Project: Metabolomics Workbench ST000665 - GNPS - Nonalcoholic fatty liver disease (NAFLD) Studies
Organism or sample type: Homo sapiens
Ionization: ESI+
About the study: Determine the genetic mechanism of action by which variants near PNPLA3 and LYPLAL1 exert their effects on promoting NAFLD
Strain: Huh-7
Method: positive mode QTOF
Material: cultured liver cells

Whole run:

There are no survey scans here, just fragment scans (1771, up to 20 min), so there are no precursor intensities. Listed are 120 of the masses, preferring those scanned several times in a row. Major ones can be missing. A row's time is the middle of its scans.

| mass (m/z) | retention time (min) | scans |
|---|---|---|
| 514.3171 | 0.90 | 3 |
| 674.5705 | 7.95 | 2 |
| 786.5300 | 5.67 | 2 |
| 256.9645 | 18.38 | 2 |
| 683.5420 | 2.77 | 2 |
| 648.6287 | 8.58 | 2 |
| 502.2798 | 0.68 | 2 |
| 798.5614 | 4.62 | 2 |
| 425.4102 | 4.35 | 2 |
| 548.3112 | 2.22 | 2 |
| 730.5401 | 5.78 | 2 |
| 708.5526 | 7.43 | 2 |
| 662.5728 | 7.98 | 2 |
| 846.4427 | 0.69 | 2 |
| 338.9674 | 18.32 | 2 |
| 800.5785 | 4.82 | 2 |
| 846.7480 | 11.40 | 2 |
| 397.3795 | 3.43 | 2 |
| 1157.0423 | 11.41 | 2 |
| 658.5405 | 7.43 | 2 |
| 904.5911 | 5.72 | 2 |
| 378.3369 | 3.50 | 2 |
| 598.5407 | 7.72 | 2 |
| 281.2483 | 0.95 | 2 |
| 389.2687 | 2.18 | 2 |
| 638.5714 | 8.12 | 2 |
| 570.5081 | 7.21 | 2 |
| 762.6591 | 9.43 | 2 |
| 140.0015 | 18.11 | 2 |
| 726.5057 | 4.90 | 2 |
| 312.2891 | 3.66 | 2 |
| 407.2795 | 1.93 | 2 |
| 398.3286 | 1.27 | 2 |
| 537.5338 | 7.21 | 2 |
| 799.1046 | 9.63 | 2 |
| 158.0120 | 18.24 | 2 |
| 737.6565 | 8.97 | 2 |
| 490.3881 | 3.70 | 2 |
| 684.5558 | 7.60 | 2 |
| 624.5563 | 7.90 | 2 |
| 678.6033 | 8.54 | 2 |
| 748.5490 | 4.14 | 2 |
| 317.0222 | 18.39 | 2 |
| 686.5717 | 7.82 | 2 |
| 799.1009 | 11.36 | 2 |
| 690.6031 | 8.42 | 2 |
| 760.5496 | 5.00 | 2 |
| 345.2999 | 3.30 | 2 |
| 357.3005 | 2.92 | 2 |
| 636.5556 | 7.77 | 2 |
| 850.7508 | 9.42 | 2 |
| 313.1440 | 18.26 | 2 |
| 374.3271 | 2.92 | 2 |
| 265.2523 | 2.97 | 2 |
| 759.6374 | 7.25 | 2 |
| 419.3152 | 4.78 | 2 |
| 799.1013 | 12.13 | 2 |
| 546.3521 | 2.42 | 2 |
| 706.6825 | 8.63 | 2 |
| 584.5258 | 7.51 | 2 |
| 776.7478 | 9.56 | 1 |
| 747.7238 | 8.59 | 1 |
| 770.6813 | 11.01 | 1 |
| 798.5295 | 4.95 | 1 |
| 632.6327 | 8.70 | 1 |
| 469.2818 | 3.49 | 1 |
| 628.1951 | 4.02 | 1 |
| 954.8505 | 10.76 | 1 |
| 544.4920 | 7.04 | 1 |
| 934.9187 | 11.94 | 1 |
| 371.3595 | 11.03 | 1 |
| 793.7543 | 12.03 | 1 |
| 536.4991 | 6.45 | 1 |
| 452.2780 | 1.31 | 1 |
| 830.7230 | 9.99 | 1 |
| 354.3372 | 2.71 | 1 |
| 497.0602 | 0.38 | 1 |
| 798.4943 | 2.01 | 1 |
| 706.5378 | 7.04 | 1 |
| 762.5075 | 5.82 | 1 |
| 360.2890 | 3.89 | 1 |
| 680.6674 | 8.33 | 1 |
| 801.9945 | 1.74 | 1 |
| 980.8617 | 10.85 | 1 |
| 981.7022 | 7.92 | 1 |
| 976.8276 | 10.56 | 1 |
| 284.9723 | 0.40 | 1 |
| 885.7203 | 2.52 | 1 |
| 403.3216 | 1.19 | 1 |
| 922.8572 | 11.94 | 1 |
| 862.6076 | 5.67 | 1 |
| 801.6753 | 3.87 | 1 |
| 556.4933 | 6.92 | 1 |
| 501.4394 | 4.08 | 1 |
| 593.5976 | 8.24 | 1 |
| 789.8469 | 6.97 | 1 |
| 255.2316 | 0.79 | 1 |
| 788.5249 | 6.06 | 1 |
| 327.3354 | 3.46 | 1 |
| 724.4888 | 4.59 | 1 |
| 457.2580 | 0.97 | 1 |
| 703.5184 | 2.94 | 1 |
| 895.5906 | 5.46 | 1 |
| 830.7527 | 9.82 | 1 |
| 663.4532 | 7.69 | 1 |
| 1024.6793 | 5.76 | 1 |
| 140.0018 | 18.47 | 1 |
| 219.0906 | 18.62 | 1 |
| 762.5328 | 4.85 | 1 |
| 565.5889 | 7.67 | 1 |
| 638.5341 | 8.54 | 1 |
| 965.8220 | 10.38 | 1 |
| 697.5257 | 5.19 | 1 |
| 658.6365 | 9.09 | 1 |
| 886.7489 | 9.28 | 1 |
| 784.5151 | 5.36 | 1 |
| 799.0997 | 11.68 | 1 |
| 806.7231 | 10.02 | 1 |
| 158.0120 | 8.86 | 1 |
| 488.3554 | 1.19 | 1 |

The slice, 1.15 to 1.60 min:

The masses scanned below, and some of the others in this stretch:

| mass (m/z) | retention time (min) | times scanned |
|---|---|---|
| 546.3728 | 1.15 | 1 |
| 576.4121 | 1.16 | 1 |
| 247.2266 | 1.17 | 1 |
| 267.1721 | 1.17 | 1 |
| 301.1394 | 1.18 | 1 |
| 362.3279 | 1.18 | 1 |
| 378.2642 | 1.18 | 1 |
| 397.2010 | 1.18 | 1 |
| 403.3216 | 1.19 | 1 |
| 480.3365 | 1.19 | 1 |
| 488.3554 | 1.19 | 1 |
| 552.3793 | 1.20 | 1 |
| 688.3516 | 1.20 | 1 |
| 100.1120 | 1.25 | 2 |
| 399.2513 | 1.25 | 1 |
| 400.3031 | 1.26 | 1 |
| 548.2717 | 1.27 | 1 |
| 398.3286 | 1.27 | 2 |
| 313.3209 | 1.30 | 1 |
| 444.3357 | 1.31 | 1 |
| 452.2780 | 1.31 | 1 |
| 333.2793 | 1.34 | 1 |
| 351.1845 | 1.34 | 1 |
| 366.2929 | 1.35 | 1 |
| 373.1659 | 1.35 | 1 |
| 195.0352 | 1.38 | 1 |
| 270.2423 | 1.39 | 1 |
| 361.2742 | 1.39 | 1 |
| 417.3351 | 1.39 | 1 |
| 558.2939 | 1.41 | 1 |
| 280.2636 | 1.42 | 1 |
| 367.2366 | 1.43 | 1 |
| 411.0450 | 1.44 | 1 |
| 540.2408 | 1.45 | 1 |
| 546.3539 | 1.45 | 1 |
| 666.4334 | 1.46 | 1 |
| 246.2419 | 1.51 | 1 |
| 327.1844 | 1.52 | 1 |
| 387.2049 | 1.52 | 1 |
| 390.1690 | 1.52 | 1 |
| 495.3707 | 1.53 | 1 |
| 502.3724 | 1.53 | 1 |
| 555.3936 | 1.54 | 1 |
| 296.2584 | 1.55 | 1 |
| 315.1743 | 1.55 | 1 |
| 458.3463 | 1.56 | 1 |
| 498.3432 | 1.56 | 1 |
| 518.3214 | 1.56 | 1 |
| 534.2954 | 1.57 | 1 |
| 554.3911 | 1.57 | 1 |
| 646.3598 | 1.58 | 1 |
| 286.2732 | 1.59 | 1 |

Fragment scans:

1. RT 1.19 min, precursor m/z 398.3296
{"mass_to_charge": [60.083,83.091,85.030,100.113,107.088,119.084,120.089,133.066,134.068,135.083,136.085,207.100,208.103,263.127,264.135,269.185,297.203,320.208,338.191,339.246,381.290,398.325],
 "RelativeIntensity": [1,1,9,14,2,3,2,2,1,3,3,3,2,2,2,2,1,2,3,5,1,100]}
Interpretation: By mass alone: 100.113 C6H14N+. No confident formula. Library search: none.

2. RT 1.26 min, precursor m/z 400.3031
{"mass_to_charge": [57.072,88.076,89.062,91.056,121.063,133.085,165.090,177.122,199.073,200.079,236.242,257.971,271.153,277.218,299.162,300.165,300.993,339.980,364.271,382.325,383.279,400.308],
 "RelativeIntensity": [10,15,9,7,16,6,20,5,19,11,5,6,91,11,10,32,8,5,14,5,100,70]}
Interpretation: Tentatively Triton X-45(n=4), CC(C)(C)CC(C)(C)c1ccc(OCCOCCOCCOCCO)cc1 (C22H38O5, [M+NH4]+).
Peaks:
271.153: C14H23O5+ (loss of C8H19N)
383.279: C22H39O5+ (loss of NH3)
400.308: C22H42NO5+ (precursor)
Chance of each structure for C22H38O5 [M+NH4]+:
Triton X-45(n=4), CC(C)(C)CC(C)(C)c1ccc(OCCOCCOCCOCCO)cc1, p=59%
not listed, p=41%

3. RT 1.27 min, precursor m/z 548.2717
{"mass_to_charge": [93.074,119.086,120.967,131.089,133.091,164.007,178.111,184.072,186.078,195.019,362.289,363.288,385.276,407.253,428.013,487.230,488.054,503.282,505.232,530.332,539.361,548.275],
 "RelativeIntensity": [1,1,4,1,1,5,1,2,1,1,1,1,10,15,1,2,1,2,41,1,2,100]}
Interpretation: A weak lead: LPE 22:6, C27H44NO7P, [M+Na]+.
Peaks:
385.276: C25H37O3+ (loss of C2H7NNaO4P)
505.232: C25H39NaO7P+ (loss of C2H5N)
548.275: C27H44NNaO7P+ (precursor)

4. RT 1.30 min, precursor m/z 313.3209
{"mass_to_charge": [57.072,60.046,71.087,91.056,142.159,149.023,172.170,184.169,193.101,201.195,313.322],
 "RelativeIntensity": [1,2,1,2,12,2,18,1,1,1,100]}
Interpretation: Ion C19H41N2O+, likely [M+H]+ of C19H40N2O; structure open. Likely class: Carboxylic acids and derivatives.
Peaks:
142.159: C9H20N+ (loss of C10H21NO)
172.170: C10H22NO+ (loss of C9H19N)
184.169: C11H22NO+ (loss of C8H19N)
313.322: C19H41N2O+ (precursor)

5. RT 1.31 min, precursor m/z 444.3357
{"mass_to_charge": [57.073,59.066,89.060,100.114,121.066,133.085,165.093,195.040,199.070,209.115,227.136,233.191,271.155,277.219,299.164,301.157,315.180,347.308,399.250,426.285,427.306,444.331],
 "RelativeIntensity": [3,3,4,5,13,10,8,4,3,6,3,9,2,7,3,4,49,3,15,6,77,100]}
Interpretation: By mass alone: 121.066 C8H9O+, 89.060 C4H9O2+. No confident formula. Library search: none.

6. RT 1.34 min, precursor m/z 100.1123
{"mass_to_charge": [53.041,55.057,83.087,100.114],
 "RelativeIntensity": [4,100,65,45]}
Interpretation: Ion formula C6H14N+; adduct and structure open.

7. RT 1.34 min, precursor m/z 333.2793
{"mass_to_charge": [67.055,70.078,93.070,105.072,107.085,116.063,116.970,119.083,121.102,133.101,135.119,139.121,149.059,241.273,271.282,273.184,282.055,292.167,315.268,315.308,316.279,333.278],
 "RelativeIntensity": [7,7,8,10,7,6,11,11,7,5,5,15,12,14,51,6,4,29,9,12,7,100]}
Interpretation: Tentative composition C22H37O2+.

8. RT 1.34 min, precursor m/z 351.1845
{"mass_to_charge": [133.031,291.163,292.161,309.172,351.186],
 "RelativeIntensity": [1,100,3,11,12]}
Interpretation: Reads as metal adduct ion.

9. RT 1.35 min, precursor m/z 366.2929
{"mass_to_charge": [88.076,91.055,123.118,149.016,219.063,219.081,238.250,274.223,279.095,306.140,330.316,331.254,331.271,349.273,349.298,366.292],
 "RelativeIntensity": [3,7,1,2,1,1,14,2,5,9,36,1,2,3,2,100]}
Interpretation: Mass differences fit HCl to 330.316. By mass alone: 91.055 C7H7+, 88.076 C4H10NO+. No confident formula. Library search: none.

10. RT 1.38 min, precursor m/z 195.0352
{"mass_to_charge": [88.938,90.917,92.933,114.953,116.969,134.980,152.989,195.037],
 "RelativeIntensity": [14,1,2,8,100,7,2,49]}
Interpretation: Reads as inorganic or metal-containing ion.

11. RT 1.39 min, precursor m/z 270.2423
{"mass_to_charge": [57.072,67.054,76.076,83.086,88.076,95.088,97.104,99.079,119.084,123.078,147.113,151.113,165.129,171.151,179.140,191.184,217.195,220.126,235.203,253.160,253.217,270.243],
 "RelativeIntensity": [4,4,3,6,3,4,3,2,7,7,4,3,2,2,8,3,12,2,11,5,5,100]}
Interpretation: Ion formula C16H32NO2+; adduct and structure open.

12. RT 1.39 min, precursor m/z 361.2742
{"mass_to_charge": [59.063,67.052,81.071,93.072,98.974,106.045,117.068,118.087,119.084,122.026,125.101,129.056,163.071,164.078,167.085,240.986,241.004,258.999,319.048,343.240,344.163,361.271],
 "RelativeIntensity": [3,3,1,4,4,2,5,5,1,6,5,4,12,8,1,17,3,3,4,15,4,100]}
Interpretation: By mass alone: 129.056 C6H9O3+, 118.087 C5H12NO2+, 81.071 C6H9+. No confident formula. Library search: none.

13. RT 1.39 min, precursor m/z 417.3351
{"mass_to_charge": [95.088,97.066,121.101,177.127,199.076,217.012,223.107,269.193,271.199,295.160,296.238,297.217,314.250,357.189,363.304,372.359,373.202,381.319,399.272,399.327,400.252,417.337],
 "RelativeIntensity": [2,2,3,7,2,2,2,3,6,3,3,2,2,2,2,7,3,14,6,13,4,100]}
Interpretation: Ion formula C27H45O3+; adduct and structure open.

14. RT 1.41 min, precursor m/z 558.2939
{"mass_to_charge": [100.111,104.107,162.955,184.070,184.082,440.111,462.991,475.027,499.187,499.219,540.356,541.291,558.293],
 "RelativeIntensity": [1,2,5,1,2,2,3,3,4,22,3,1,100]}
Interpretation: Mass differences fit C3H9N to 499.219. By mass alone: 104.107 C5H14NO+. No confident formula. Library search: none.

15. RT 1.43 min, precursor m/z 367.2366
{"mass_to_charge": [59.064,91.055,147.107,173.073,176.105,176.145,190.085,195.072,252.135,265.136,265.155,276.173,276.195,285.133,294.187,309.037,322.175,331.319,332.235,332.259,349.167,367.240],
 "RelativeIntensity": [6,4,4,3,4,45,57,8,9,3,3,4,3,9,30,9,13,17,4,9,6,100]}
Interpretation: By mass alone: 91.055 C7H7+. Candidate ion formulas, none certain: C23H31N2O2+ 0.10. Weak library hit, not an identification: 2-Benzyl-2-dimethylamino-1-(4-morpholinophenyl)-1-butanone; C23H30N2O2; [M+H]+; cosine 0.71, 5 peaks.

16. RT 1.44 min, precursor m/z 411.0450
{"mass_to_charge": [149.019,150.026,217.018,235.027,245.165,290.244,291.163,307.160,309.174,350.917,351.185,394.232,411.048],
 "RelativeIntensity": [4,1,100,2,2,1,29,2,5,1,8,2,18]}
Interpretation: Candidate ion formulas, none certain: C12H16N2O12P+ 0.11. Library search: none.

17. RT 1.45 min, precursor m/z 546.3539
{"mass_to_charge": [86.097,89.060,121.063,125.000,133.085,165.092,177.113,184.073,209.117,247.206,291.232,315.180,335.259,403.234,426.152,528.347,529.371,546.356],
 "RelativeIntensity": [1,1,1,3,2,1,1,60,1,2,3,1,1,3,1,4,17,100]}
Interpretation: Ion C28H53NO7P+, likely [M+H]+ of C28H52NO7P; structure open. Likely class: Glycerophospholipids.
Peaks:
125.000: C2H6O4P+
184.073: C5H15NO4P+
291.232: C19H31O2+
528.347: C28H51NO6P+ (loss of H2O)
546.356: C28H53NO7P+ (precursor)

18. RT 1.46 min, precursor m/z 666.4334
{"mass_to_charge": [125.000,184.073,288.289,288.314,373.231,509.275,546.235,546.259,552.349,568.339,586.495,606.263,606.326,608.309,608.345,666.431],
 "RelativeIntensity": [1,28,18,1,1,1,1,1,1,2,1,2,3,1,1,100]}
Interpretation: Likely the lipid PS 27:0 (C33H64NO10P, [M+H]+).
Peaks:
184.073: C5H15NO4P+
288.289: C17H38NO2+
568.339: C30H51NO7P+
666.431: C33H65NO10P+ (precursor)

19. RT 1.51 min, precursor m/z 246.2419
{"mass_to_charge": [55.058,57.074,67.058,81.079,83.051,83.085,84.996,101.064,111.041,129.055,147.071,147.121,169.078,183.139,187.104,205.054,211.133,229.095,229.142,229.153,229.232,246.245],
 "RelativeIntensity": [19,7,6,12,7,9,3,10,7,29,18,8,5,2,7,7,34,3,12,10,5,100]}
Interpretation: No confident formula. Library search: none.

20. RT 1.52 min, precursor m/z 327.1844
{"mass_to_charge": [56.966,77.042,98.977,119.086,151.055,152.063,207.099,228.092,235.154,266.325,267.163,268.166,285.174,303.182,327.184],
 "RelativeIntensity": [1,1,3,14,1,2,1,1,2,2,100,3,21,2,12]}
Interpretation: Reads as metal adduct ion.

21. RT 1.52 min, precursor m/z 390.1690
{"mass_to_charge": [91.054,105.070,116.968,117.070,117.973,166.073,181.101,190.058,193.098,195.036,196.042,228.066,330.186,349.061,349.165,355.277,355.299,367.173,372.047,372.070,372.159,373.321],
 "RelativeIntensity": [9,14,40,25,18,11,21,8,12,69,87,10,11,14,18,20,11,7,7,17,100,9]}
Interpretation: Mass differences fit H2O to 372.159. By mass alone: 117.070 C9H9+, 105.070 C8H9+, 91.054 C7H7+. Candidate ion formulas, none certain: C16H28N3O6S+ 0.23. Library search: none.

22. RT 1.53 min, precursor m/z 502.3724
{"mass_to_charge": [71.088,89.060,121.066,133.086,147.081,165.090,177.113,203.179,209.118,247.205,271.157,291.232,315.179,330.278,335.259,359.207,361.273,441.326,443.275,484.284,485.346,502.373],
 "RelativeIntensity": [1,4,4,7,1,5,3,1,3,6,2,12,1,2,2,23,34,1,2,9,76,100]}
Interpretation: Ion C27H52NO7+, likely [M+NH4]+ of C27H48O7; structure open. Likely class: Benzene and substituted derivatives.
Peaks:
121.066: C8H9O+
165.090: C10H13O2+
247.205: C17H27O+
359.207: C18H31O7+ (loss of C9H21N)
485.346: C27H49O7+ (loss of NH3)
502.373: C27H52NO7+ (precursor)
Chance of each structure for C27H48O7 [M+NH4]+:
CCCCCCC(C)(C)c1ccc(OCCOCCOCCOCCOCCOCCO)cc1, p=13%
CCCCCCCCCc1ccc(OCCOCCOCCOCCOCCOCCO)cc1, p=12%
not listed, p=75%

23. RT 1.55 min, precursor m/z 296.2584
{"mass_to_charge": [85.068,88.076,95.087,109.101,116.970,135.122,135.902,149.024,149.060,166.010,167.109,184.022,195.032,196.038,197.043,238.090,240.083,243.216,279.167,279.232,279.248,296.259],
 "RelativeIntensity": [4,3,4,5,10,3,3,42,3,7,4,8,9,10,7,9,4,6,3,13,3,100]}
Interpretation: Tentative composition C18H34NO2+.

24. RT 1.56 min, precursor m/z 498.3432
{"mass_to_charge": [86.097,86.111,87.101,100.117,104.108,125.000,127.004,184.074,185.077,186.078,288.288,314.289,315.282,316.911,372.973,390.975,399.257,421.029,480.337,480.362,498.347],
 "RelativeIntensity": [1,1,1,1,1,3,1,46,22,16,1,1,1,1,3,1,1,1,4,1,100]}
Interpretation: Tentative composition C24H51NO7P+. The selected precursor is its M+2 isotope peak.

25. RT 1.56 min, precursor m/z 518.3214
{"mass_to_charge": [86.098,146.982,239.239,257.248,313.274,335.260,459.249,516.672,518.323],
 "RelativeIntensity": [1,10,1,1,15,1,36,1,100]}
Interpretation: A weak lead: LPC 16:0, C24H50NO7P, [M+Na]+.
Peaks:
146.982: C2H5NaO4P+
313.274: C19H37O3+
459.249: C21H41NaO7P+ (loss of C3H9N)
518.323: C24H50NNaO7P+ (precursor)

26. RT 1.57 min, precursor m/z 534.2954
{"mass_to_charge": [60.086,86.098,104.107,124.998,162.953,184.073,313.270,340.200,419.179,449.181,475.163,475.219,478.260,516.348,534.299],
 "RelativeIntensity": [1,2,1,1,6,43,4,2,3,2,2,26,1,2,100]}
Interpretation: Appears at about the same time as scan 25, and together they fit one molecule, C24H50NO7P, as [M+Na]+ there and [M+K]+ here. A weak lead: LPC 16:0, C24H50NO7P, [M+K]+. Another ion of the same compound would help confirm this.

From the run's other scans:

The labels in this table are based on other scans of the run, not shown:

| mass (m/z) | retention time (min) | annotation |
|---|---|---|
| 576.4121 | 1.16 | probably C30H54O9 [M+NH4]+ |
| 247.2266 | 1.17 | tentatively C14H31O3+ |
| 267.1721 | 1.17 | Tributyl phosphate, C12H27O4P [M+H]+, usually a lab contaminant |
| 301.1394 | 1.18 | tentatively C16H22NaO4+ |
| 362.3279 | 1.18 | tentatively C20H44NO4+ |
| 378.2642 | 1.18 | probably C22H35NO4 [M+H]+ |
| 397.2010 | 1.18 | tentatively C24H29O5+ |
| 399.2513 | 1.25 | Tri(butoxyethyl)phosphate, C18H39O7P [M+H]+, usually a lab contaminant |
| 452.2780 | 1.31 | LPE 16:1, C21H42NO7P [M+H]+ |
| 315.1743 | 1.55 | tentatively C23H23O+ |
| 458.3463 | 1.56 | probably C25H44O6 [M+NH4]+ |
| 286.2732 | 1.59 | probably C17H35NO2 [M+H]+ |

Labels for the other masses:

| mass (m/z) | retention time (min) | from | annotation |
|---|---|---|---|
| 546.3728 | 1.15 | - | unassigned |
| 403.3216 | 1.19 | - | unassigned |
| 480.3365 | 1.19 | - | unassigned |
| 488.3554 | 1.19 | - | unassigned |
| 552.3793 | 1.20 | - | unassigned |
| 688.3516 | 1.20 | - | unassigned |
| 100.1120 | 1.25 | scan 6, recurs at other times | probably C6H14N+ (perhaps background, or a peak's tail) |
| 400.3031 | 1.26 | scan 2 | tentatively Triton X-45(n=4), C22H38O5 [M+NH4]+, usually a lab contaminant |
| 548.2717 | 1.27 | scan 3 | tentatively LPE 22:6, C27H44NO7P [M+Na]+ |
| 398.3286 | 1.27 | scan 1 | unassigned |
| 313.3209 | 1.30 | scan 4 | probably C19H40N2O [M+H]+ |
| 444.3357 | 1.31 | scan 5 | unassigned |
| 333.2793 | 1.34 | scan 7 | tentatively C22H37O2+ |
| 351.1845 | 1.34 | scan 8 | probably a metal adduct ion |
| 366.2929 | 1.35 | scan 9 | unassigned |
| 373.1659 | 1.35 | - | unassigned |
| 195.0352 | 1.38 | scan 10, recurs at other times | probably an inorganic or metal-containing ion (perhaps background, or a peak's tail) |
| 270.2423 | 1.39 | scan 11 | probably C16H32NO2+ |
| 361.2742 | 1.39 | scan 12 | unassigned |
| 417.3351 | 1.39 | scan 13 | probably C27H45O3+ |
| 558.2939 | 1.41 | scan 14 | unassigned |
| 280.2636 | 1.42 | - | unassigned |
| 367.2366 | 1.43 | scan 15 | unassigned |
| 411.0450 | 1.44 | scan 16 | unassigned |
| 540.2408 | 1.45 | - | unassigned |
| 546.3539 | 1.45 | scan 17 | probably C28H52NO7P [M+H]+ |
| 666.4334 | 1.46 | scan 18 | likely PS 27:0, C33H64NO10P [M+H]+ |
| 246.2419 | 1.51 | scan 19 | unassigned |
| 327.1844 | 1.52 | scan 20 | probably a metal adduct ion |
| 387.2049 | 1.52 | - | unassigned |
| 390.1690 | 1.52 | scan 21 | unassigned |
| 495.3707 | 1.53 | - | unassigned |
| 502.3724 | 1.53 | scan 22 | probably C27H48O7 [M+NH4]+ |
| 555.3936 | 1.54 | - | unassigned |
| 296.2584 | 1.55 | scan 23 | tentatively C18H34NO2+ |
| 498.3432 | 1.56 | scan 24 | perhaps an isotope peak of C24H51NO7P+ |
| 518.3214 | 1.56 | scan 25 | tentatively LPC 16:0, C24H50NO7P [M+Na]+ |
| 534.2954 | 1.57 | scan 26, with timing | probably [M+K]+ of the molecule that gives 518.3214 (tentatively LPC 16:0) |
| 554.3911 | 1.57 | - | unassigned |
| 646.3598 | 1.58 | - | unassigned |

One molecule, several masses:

- At 1.56 min, 2 masses probably come from one molecule, tentatively LPC 16:0 (C24H50NO7P): 518.3214 [M+Na]+ and 534.2954 [M+K]+.